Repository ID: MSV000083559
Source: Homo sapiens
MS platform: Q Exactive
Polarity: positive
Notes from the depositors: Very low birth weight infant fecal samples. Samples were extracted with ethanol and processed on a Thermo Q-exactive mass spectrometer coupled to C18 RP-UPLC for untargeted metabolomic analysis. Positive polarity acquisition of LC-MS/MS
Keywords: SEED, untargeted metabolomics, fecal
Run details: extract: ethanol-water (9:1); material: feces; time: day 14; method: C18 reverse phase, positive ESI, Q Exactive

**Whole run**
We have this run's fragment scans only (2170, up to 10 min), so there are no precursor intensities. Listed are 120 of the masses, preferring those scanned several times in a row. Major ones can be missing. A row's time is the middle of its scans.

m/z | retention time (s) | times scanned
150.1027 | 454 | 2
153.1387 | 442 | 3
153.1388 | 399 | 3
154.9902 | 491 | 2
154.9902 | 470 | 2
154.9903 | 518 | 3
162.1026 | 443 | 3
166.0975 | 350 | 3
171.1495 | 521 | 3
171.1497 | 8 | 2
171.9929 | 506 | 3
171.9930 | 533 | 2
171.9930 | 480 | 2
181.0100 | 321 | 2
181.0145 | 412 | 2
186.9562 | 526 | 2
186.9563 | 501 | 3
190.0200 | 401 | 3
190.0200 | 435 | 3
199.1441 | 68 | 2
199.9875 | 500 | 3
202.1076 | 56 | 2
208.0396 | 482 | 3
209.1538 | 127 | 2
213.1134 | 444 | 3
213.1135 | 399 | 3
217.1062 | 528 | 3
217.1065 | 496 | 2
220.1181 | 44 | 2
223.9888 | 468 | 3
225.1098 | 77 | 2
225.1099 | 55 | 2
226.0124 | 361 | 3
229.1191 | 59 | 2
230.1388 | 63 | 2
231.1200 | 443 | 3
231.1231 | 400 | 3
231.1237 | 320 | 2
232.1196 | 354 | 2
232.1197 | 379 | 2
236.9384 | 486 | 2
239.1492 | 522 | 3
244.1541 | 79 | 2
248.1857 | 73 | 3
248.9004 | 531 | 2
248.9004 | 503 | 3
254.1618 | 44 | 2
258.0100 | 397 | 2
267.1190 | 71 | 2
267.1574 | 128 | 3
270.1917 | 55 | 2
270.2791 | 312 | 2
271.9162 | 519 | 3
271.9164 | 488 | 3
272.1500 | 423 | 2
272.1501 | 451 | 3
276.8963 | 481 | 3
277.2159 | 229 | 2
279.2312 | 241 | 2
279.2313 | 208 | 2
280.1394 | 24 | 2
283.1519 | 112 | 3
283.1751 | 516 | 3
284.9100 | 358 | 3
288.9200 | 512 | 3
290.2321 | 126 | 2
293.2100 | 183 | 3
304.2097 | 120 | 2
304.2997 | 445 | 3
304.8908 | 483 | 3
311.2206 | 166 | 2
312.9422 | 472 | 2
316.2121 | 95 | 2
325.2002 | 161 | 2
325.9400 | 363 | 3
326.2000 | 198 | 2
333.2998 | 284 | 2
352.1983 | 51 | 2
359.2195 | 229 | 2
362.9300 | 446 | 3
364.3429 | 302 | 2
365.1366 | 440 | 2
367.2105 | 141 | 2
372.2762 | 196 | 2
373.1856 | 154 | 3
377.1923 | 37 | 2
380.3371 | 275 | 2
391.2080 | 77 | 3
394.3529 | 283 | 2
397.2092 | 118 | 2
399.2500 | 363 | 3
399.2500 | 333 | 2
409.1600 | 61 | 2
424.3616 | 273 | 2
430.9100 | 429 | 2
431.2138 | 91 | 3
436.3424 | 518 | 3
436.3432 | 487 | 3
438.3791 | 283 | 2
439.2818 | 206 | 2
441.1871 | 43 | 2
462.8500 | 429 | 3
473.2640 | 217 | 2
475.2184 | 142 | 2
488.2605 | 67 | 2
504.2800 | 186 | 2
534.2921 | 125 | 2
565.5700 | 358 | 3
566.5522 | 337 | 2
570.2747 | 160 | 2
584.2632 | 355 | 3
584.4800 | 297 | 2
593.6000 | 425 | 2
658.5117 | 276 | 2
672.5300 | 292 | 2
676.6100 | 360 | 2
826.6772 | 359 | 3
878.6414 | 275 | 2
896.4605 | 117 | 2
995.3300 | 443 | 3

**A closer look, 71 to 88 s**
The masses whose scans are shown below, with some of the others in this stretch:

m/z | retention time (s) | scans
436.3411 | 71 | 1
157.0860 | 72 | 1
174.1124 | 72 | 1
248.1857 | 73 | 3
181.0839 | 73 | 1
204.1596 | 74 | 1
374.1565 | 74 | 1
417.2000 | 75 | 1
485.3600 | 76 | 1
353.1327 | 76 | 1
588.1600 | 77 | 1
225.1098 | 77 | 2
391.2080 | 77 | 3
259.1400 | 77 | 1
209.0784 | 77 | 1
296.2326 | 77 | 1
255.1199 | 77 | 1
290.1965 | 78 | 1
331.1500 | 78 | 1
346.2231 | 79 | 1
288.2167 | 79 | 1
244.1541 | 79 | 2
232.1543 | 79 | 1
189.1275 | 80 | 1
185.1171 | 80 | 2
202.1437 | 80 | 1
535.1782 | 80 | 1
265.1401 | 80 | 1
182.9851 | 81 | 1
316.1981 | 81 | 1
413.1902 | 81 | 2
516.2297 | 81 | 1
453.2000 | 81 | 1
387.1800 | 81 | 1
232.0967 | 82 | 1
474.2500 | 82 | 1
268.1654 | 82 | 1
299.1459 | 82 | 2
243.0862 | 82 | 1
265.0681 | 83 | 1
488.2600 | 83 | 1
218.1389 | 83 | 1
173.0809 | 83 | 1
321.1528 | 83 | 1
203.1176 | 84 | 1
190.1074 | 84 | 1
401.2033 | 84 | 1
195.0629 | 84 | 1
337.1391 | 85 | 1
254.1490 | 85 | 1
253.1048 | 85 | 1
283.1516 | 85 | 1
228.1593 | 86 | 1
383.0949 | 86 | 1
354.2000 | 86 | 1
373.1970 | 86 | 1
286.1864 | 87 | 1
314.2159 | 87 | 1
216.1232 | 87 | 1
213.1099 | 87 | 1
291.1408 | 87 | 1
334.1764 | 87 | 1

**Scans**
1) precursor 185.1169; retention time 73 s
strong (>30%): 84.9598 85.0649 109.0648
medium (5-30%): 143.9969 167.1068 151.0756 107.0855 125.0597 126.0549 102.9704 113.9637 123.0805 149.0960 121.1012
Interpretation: Ion C10H17O3+, likely [M+H]+ of C10H16O3; structure open.
Peaks: 85.0649 C5H9O+; 107.0855 C8H11+ (C2H6O3 lost); 109.0648 C7H9O+ (C3H8O2 lost); 121.1012 C9H13+ (CH2O2 + H2O lost); 123.0805 C8H11O+ (C2H6O2 lost); 125.0597 C7H9O2+ (C3H8O lost); 149.0960 C10H13O+ (2 H2O lost); 151.0756 C9H11O2+; 167.1068 C10H15O2+ (H2O lost)

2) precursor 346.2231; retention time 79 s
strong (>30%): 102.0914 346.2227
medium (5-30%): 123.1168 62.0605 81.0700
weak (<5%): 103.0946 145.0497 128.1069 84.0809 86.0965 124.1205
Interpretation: Ion C17H32NO6+, likely [M+H]+ of C17H31NO6; structure open.
Chance of each structure for C17H31NO6 [M+H]+: CC1(C)CC(OC(=O)CCC(=O)OCCO)CC(C)(C)N1CCO (in silico) (0.16); CC1(C)CC(OCCOC(=O)CCC(=O)O)CC(C)(C)N1CCO (in silico) (0.05); other (0.79)
Peaks: 62.0605 C2H8NO+; 81.0700 C6H9+; 102.0914 C5H12NO+; 123.1168 C9H15+; 145.0497 C6H9O4+; 346.2227 C17H32NO6+ (precursor)

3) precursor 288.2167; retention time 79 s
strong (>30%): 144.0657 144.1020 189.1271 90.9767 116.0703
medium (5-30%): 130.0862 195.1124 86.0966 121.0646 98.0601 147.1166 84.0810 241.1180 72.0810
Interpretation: Best ion formula, uncertain: C15H30NO4+.
Peaks: 72.0810 C4H10N+; 84.0810 C5H10N+; 86.0966 C5H12N+; 98.0601 C5H8NO+; 116.0703 C5H10NO2+; 121.0646 C8H9O+; 130.0862 C6H12NO2+; 144.0657 C6H10NO3+; 144.1020 C7H14NO2+; 147.1166 C11H15+; 189.1271 C13H17O+

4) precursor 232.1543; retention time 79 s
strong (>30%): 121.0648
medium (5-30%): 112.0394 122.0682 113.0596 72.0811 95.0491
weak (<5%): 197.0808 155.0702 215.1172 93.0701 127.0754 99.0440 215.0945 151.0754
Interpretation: The ion is C11H22NO4+.
Peaks: 95.0491 C6H7O+; 113.0596 C6H9O2+; 121.0648 C8H9O+; 155.0702 C8H11O3+

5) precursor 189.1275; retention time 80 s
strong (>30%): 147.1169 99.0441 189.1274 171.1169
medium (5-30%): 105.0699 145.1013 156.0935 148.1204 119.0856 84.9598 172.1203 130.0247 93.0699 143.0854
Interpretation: The ion is C13H17O+.
Peaks: 93.0699 C7H9+ (C6H8O lost); 105.0699 C8H9+ (C5H8O lost); 119.0856 C9H11+ (C4H6O lost); 143.0854 C11H11+ (C2H6O lost); 145.1013 C11H13+ (C2H4O lost); 147.1169 C11H15+ (C2H2O lost); 156.0935 C12H12+•; 171.1169 C13H15+ (H2O lost); 189.1274 C13H17O+ (precursor)

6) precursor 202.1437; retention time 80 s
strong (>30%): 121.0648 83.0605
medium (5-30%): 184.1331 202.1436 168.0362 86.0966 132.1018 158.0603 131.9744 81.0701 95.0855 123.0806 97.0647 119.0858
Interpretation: Appears at about the same time as scan 1, and the two masses fit one molecule, C10H16O3, as [M+H]+ there and [M+NH4]+ here. So this ion is probably C10H20NO3+.
Peaks: 81.0701 C6H9+; 86.0966 C5H12N+; 95.0855 C7H11+; 97.0647 C6H9O+; 119.0858 C9H11+; 121.0648 C8H9O+; 123.0806 C8H11O+; 132.1018 C6H14NO2+ (C4H6O lost); 184.1331 C10H18NO2+ (H2O lost); 202.1436 C10H20NO3+ (precursor)

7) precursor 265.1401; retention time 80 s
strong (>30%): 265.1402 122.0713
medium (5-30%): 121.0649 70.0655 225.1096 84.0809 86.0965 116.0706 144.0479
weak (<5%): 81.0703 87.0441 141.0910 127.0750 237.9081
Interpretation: Fragments with one fitting formula: 116.0706 C5H10NO2+, 87.0441 C4H7O2+, 86.0965 C5H12N+, 84.0809 C5H10N+, 81.0703 C6H9+, 70.0655 C4H8N+. Commonly read as 86.0965 (leucine or isoleucine immonium), 84.0809 (lysine or pipecolate immonium), 70.0655 (proline immonium), though other structures fit.

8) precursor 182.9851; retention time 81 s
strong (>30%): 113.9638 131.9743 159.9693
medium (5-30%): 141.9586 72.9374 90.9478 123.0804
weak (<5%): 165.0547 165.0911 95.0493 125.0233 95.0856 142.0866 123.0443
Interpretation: Likely iron adduct ion: FeC5H7N2O2+.

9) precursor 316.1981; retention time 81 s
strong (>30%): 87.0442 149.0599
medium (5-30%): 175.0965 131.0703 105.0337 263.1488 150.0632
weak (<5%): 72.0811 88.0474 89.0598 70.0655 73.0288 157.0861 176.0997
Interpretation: Fragments with one fitting formula: 87.0442 C4H7O2+.

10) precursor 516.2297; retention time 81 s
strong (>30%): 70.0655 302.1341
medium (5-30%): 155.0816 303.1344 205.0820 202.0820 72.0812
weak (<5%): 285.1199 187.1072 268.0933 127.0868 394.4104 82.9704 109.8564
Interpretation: Fragments with one fitting formula: 72.0812 C4H10N+, 70.0655 C4H8N+. Commonly read as 70.0655 (proline immonium), though other structures fit.

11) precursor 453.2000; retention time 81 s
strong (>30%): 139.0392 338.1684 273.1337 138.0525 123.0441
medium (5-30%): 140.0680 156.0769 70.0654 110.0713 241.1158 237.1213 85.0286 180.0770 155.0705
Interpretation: Fragments with one fitting formula: 155.0705 C8H11O3+, 85.0286 C4H5O2+, 70.0654 C4H8N+. Commonly read as 70.0654 (proline immonium), though other structures fit.

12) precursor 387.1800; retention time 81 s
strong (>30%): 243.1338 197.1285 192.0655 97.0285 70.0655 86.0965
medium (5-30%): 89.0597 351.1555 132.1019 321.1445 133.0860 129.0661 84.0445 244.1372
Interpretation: Fragments with one fitting formula: 89.0597 C4H9O2+, 86.0965 C5H12N+, 84.0445 C4H6NO+, 70.0655 C4H8N+. Commonly read as 89.0597 (polyethylene glycol unit), 86.0965 (leucine or isoleucine immonium), 70.0655 (proline immonium), though other structures fit.

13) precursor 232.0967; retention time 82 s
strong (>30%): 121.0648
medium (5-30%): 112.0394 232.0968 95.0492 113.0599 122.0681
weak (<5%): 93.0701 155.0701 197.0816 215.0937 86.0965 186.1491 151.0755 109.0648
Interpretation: Tentative formulas, best first: C13H14NO3+ 0.73. If right, neutral C13H13NO3, [M+H]+. If C13H14NO3+: fragment formulas: 155.0701 C8H11O3+, 121.0648 C8H9O+, 113.0599 C6H9O2+, 112.0394 C5H6NO2+, 95.0492 C6H7O+, 93.0701 C7H9+.

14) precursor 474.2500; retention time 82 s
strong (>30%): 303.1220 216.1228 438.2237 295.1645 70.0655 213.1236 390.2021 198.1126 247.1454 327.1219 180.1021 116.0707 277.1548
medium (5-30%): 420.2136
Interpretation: Fragments with one fitting formula: 116.0707 C5H10NO2+, 70.0655 C4H8N+. Commonly read as 70.0655 (proline immonium), though other structures fit.

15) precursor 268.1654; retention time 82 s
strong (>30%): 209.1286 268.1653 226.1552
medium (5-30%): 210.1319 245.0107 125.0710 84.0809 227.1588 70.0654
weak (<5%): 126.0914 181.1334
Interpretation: Ion C13H22N3O3+, likely [M+H]+ of C13H21N3O3; structure open. Likely class: Carboxylic acids and derivatives.
Chance of each structure for C13H21N3O3 [M+H]+: CC(=O)NCCCCC1NC(=O)C2CCCN2C1=O (in silico) (0.21); other (0.79)
Peaks: 70.0654 C4H8N+; 84.0809 C5H10N+; 125.0710 C6H9N2O+; 126.0914 C7H12NO+; 209.1286 C11H17N2O2+ (C2H5NO lost); 226.1552 C11H20N3O2+ (C2H2O lost); 268.1653 C13H22N3O3+ (precursor)

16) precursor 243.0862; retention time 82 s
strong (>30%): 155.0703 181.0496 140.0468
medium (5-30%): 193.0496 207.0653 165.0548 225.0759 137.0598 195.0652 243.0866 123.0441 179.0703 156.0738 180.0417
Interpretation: Ion C11H15O6+, likely [M+H]+ of C11H14O6; structure open.
Chance of each structure for C11H14O6 [M+H]+: 2,3-dihydroxy-1-(4-hydroxy-3,5-dimethoxyphenyl)propan-1-one, COc1cc(C(=O)C(O)CO)cc(OC)c1O (0.48); methyl 2-hydroxy-2-(4-hydroxy-3,5-dimethoxyphenyl)acetate, COC(=O)C(O)c1cc(OC)c(O)c(OC)c1 (0.04); other (0.48)
Peaks: 123.0441 C7H7O2+; 137.0598 C8H9O2+; 140.0468 C7H8O3+•; 155.0703 C8H11O3+ (C3H4O3 lost); 165.0548 C9H9O3+ (C2H6O3 lost); 179.0703 C10H11O3+ (CH2O2 + H2O lost); 181.0496 C9H9O4+ (C2H6O2 lost); 193.0496 C10H9O4+; 195.0652 C10H11O4+ (CH4O2 lost); 207.0653 C11H11O4+ (2 H2O lost); 225.0759 C11H13O5+ (H2O lost); 243.0866 C11H15O6+ (precursor)

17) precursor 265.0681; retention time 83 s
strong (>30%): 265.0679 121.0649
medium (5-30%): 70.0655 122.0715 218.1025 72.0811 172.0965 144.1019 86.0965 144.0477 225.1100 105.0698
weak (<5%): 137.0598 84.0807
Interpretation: Elutes with scan 16, and the two masses fit one molecule, C11H14O6, as [M+H]+ there and [M+Na]+ here. From this scan alone: Fragments with one fitting formula: 105.0698 C8H9+, 86.0965 C5H12N+, 84.0807 C5H10N+, 72.0811 C4H10N+, 70.0655 C4H8N+. Commonly read as 86.0965 (leucine or isoleucine immonium), 70.0655 (proline immonium), though other structures fit.

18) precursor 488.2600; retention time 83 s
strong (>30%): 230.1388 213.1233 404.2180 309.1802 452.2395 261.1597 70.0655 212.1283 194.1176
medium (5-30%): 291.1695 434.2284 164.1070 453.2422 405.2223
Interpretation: Ion C22H38N3O9+, likely [M+H]+ of C22H37N3O9; structure open.
Chance of each structure for C22H37N3O9 [M+H]+: CC(C)CC(NCC(=O)C(O)C(O)C(O)CO)C(=O)N1CCCC1C(=O)N1CCCC1C(=O)O (in silico) (0.09); CCC(C)C(NCC(=O)C(O)C(O)C(O)CO)C(=O)N1CCCC1C(=O)N1CCCC1C(=O)O (in silico) (0.05); other (0.86)
Peaks: 70.0655 C4H8N+; 164.1070 C10H14NO+; 194.1176 C11H16NO2+; 212.1283 C11H18NO3+; 213.1233 C10H17N2O3+; 230.1388 C11H20NO4+; 261.1597 C15H21N2O2+; 291.1695 C16H23N2O3+; 309.1802 C16H25N2O4+; 404.2180 C21H30N3O5+; 434.2284 C22H32N3O6+ (3 H2O lost); 452.2395 C22H34N3O7+ (2 H2O lost)

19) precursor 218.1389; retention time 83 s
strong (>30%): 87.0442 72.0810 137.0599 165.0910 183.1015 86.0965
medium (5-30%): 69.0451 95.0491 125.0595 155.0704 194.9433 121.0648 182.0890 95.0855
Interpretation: The ion is C10H20NO4+.
Peaks: 87.0442 C4H7O2+; 95.0491 C6H7O+; 95.0855 C7H11+; 121.0648 C8H9O+; 125.0595 C7H9O2+; 137.0599 C8H9O2+; 155.0704 C8H11O3+; 165.0910 C10H13O2+ (2 H2O + NH3 lost); 183.1015 C10H15O3+ (H2O + NH3 lost)

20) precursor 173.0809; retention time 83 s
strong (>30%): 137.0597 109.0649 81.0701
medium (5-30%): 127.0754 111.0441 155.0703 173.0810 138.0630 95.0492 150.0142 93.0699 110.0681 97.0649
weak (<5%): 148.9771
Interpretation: The ion is C8H13O4+.
Peaks: 81.0701 C6H9+ (C2H4O4 lost); 93.0699 C7H9+ (CH4O4 lost); 95.0492 C6H7O+ (C2H6O3 lost); 97.0649 C6H9O+ (C2H4O3 lost); 109.0649 C7H9O+ (CH2O2 + H2O lost); 111.0441 C6H7O2+ (C2H6O2 lost); 127.0754 C7H11O2+ (CH2O2 lost); 137.0597 C8H9O2+ (2 H2O lost); 155.0703 C8H11O3+ (H2O lost); 173.0810 C8H13O4+ (precursor)

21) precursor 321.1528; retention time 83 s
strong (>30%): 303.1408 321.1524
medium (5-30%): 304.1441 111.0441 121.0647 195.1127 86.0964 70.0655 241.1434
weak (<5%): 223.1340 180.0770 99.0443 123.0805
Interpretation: Fragments with one fitting formula: 86.0964 C5H12N+, 70.0655 C4H8N+.

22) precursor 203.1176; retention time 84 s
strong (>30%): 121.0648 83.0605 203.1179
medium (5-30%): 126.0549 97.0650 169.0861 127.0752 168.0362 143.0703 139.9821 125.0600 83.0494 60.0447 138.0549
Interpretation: Best ion formula, uncertain: C12H15N2O+.
Peaks: 60.0447 C2H6NO+; 83.0494 C5H7O+; 83.0605 C4H7N2+; 97.0650 C6H9O+; 121.0648 C8H9O+ (C4H6N2 lost); 203.1179 C12H15N2O+ (precursor)

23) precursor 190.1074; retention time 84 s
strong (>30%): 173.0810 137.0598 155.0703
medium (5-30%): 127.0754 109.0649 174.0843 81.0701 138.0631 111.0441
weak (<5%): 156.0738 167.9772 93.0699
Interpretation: The ion is C8H16NO4+.
Peaks: 81.0701 C6H9+; 109.0649 C7H9O+; 111.0441 C6H7O2+; 127.0754 C7H11O2+ (CH5NO2 lost); 137.0598 C8H9O2+ (2 H2O + NH3 lost); 155.0703 C8H11O3+ (H2O + NH3 lost); 173.0810 C8H13O4+ (NH3 lost)

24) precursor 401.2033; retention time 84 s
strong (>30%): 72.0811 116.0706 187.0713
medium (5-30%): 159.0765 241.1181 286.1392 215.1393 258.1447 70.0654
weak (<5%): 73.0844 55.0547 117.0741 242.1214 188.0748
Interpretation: Ion C17H29N4O7+, likely [M+H]+ of C17H28N4O7; structure open.
Peaks: 70.0654 C4H8N+; 72.0811 C4H10N+; 116.0706 C5H10NO2+; 159.0765 C6H11N2O3+; 187.0713 C7H11N2O4+; 215.1393 C10H19N2O3+; 241.1181 C11H17N2O4+; 258.1447 C11H20N3O4+; 286.1392 C12H20N3O5+

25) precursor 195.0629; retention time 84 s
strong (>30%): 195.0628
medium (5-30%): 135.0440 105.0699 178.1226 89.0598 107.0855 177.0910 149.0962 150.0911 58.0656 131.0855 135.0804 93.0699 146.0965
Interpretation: Fragments with one fitting formula: 93.0699 C7H9+, 89.0598 C4H9O2+, 58.0656 C3H8N+. Commonly read as 89.0598 (polyethylene glycol unit), though other structures fit.

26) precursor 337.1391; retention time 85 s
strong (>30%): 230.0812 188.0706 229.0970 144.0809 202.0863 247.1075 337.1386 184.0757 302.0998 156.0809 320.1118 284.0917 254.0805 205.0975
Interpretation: Neutral losses: NH3 to 320.1118, C5H8O4 to 205.0975. Tentative formulas, best first: C16H21N2O6+ 0.90. If right, neutral C16H20N2O6, [M+H]+. If C16H21N2O6+: assigned ions: 320.1118 C16H18NO6+, 284.0917 C16H14NO4+, 254.0805 C15H12NO3+, 247.1075 C13H15N2O3+, 230.0812 C13H12NO3+, 229.0970 C13H13N2O2+, 205.0975 C11H13N2O2+, 202.0863 C12H12NO2+, 188.0706 C11H10NO2+, 184.0757 C12H10NO+, 156.0809 C11H10N+, 144.0809 C10H10N+. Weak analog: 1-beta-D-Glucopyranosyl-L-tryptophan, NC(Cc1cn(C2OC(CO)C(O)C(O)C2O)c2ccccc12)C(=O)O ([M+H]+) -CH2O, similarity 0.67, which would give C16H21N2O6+.

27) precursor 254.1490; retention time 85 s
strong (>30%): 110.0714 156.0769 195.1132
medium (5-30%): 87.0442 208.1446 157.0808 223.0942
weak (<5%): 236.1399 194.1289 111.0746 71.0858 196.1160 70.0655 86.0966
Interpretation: C12H19N3O3, [M+H]+: CCCCCC(=O)NC(Cc1c[nH]cn1)C(=O)O or an isomer (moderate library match).
Peaks: 70.0655 C4H8N+; 71.0858 C5H11+; 86.0966 C5H12N+; 110.0714 C5H8N3+; 156.0769 C6H10N3O2+ (C6H10O lost); 208.1446 C11H18N3O+ (CH2O2 lost); 236.1399 C12H18N3O2+ (H2O lost)

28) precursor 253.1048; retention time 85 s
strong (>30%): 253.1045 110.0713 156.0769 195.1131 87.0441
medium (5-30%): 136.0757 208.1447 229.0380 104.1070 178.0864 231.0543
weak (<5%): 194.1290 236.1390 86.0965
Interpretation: The ion is C11H18NaO5+. This scan alone may not settle the call.

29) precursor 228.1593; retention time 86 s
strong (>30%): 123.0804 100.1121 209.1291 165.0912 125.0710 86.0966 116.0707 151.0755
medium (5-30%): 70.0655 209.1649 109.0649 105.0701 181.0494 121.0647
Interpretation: The ion is C12H22NO3+.
Peaks: 105.0701 C8H9+; 109.0649 C7H9O+; 121.0647 C8H9O+; 123.0804 C8H11O+; 151.0755 C9H11O2+; 165.0912 C10H13O2+

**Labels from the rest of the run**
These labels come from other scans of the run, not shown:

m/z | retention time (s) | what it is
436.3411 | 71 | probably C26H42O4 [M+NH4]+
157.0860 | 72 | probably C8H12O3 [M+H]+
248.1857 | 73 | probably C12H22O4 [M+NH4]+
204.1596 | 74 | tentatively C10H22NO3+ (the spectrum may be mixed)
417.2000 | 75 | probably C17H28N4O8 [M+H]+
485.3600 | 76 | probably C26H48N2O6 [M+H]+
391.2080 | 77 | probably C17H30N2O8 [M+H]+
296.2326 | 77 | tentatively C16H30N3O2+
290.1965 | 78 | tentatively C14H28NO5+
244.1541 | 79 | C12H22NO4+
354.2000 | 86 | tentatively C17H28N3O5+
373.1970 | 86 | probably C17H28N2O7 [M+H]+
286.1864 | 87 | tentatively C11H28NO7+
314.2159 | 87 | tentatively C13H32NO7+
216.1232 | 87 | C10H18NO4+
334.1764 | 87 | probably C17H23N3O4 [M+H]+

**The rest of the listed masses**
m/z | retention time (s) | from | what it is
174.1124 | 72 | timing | probably [M+NH4]+ of the molecule that gives 157.0860 (C8H12O3)
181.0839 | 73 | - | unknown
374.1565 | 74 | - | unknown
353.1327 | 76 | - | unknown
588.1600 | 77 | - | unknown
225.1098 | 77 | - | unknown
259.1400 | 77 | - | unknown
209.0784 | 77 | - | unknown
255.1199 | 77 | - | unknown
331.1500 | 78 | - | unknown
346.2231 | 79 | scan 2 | probably C17H31NO6 [M+H]+
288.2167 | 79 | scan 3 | tentatively C15H30NO4+
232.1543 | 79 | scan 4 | C11H22NO4+
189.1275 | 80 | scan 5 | C13H17O+
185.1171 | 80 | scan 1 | probably C10H16O3 [M+H]+
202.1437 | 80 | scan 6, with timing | probably [M+NH4]+ of the molecule that gives 185.1171 (C10H16O3)
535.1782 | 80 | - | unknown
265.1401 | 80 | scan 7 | unknown
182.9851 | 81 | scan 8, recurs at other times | probably an iron adduct ion (perhaps background, or a peak's tail)
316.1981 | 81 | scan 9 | unknown
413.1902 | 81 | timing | probably [M+Na]+ of the molecule that gives 391.2080 (C17H30N2O8)
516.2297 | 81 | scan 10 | unknown
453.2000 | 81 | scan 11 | unknown
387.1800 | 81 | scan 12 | unknown
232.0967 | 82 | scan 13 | unknown
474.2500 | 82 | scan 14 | unknown
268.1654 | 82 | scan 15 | probably C13H21N3O3 [M+H]+
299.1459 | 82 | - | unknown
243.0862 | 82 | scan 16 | probably C11H14O6 [M+H]+
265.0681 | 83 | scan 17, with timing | probably [M+Na]+ of the molecule that gives 243.0862 (C11H14O6)
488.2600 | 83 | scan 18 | probably C22H37N3O9 [M+H]+
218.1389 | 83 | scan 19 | C10H20NO4+
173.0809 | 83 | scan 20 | C8H13O4+
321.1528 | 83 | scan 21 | unknown
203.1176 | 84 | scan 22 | tentatively C12H15N2O+
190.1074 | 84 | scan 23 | C8H16NO4+
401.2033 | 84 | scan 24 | probably C17H28N4O7 [M+H]+
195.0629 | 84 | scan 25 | unknown
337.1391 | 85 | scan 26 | unknown
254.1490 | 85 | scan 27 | tentatively CCCCCC(=O)NC(Cc1c[nH]cn1)C(=O)O or an isomer, C12H19N3O3 [M+H]+
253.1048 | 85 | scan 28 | probably C11H18NaO5+
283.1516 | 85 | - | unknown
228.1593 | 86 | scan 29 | C12H22NO3+
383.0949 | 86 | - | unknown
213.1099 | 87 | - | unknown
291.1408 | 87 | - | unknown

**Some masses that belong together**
- At 72 s, 2 masses probably come from one molecule, C8H12O3: 157.0860 [M+H]+ and 174.1124 [M+NH4]+.
- At 77 s, 2 masses probably come from one molecule, C17H30N2O8: 391.2080 [M+H]+ and 413.1902 [M+Na]+.
- At 80 s, 2 masses probably come from one molecule, C10H16O3: 185.1171 [M+H]+ and 202.1437 [M+NH4]+.
- At 82 s, 2 masses probably come from one molecule, C11H14O6: 243.0862 [M+H]+ and 265.0681 [M+Na]+.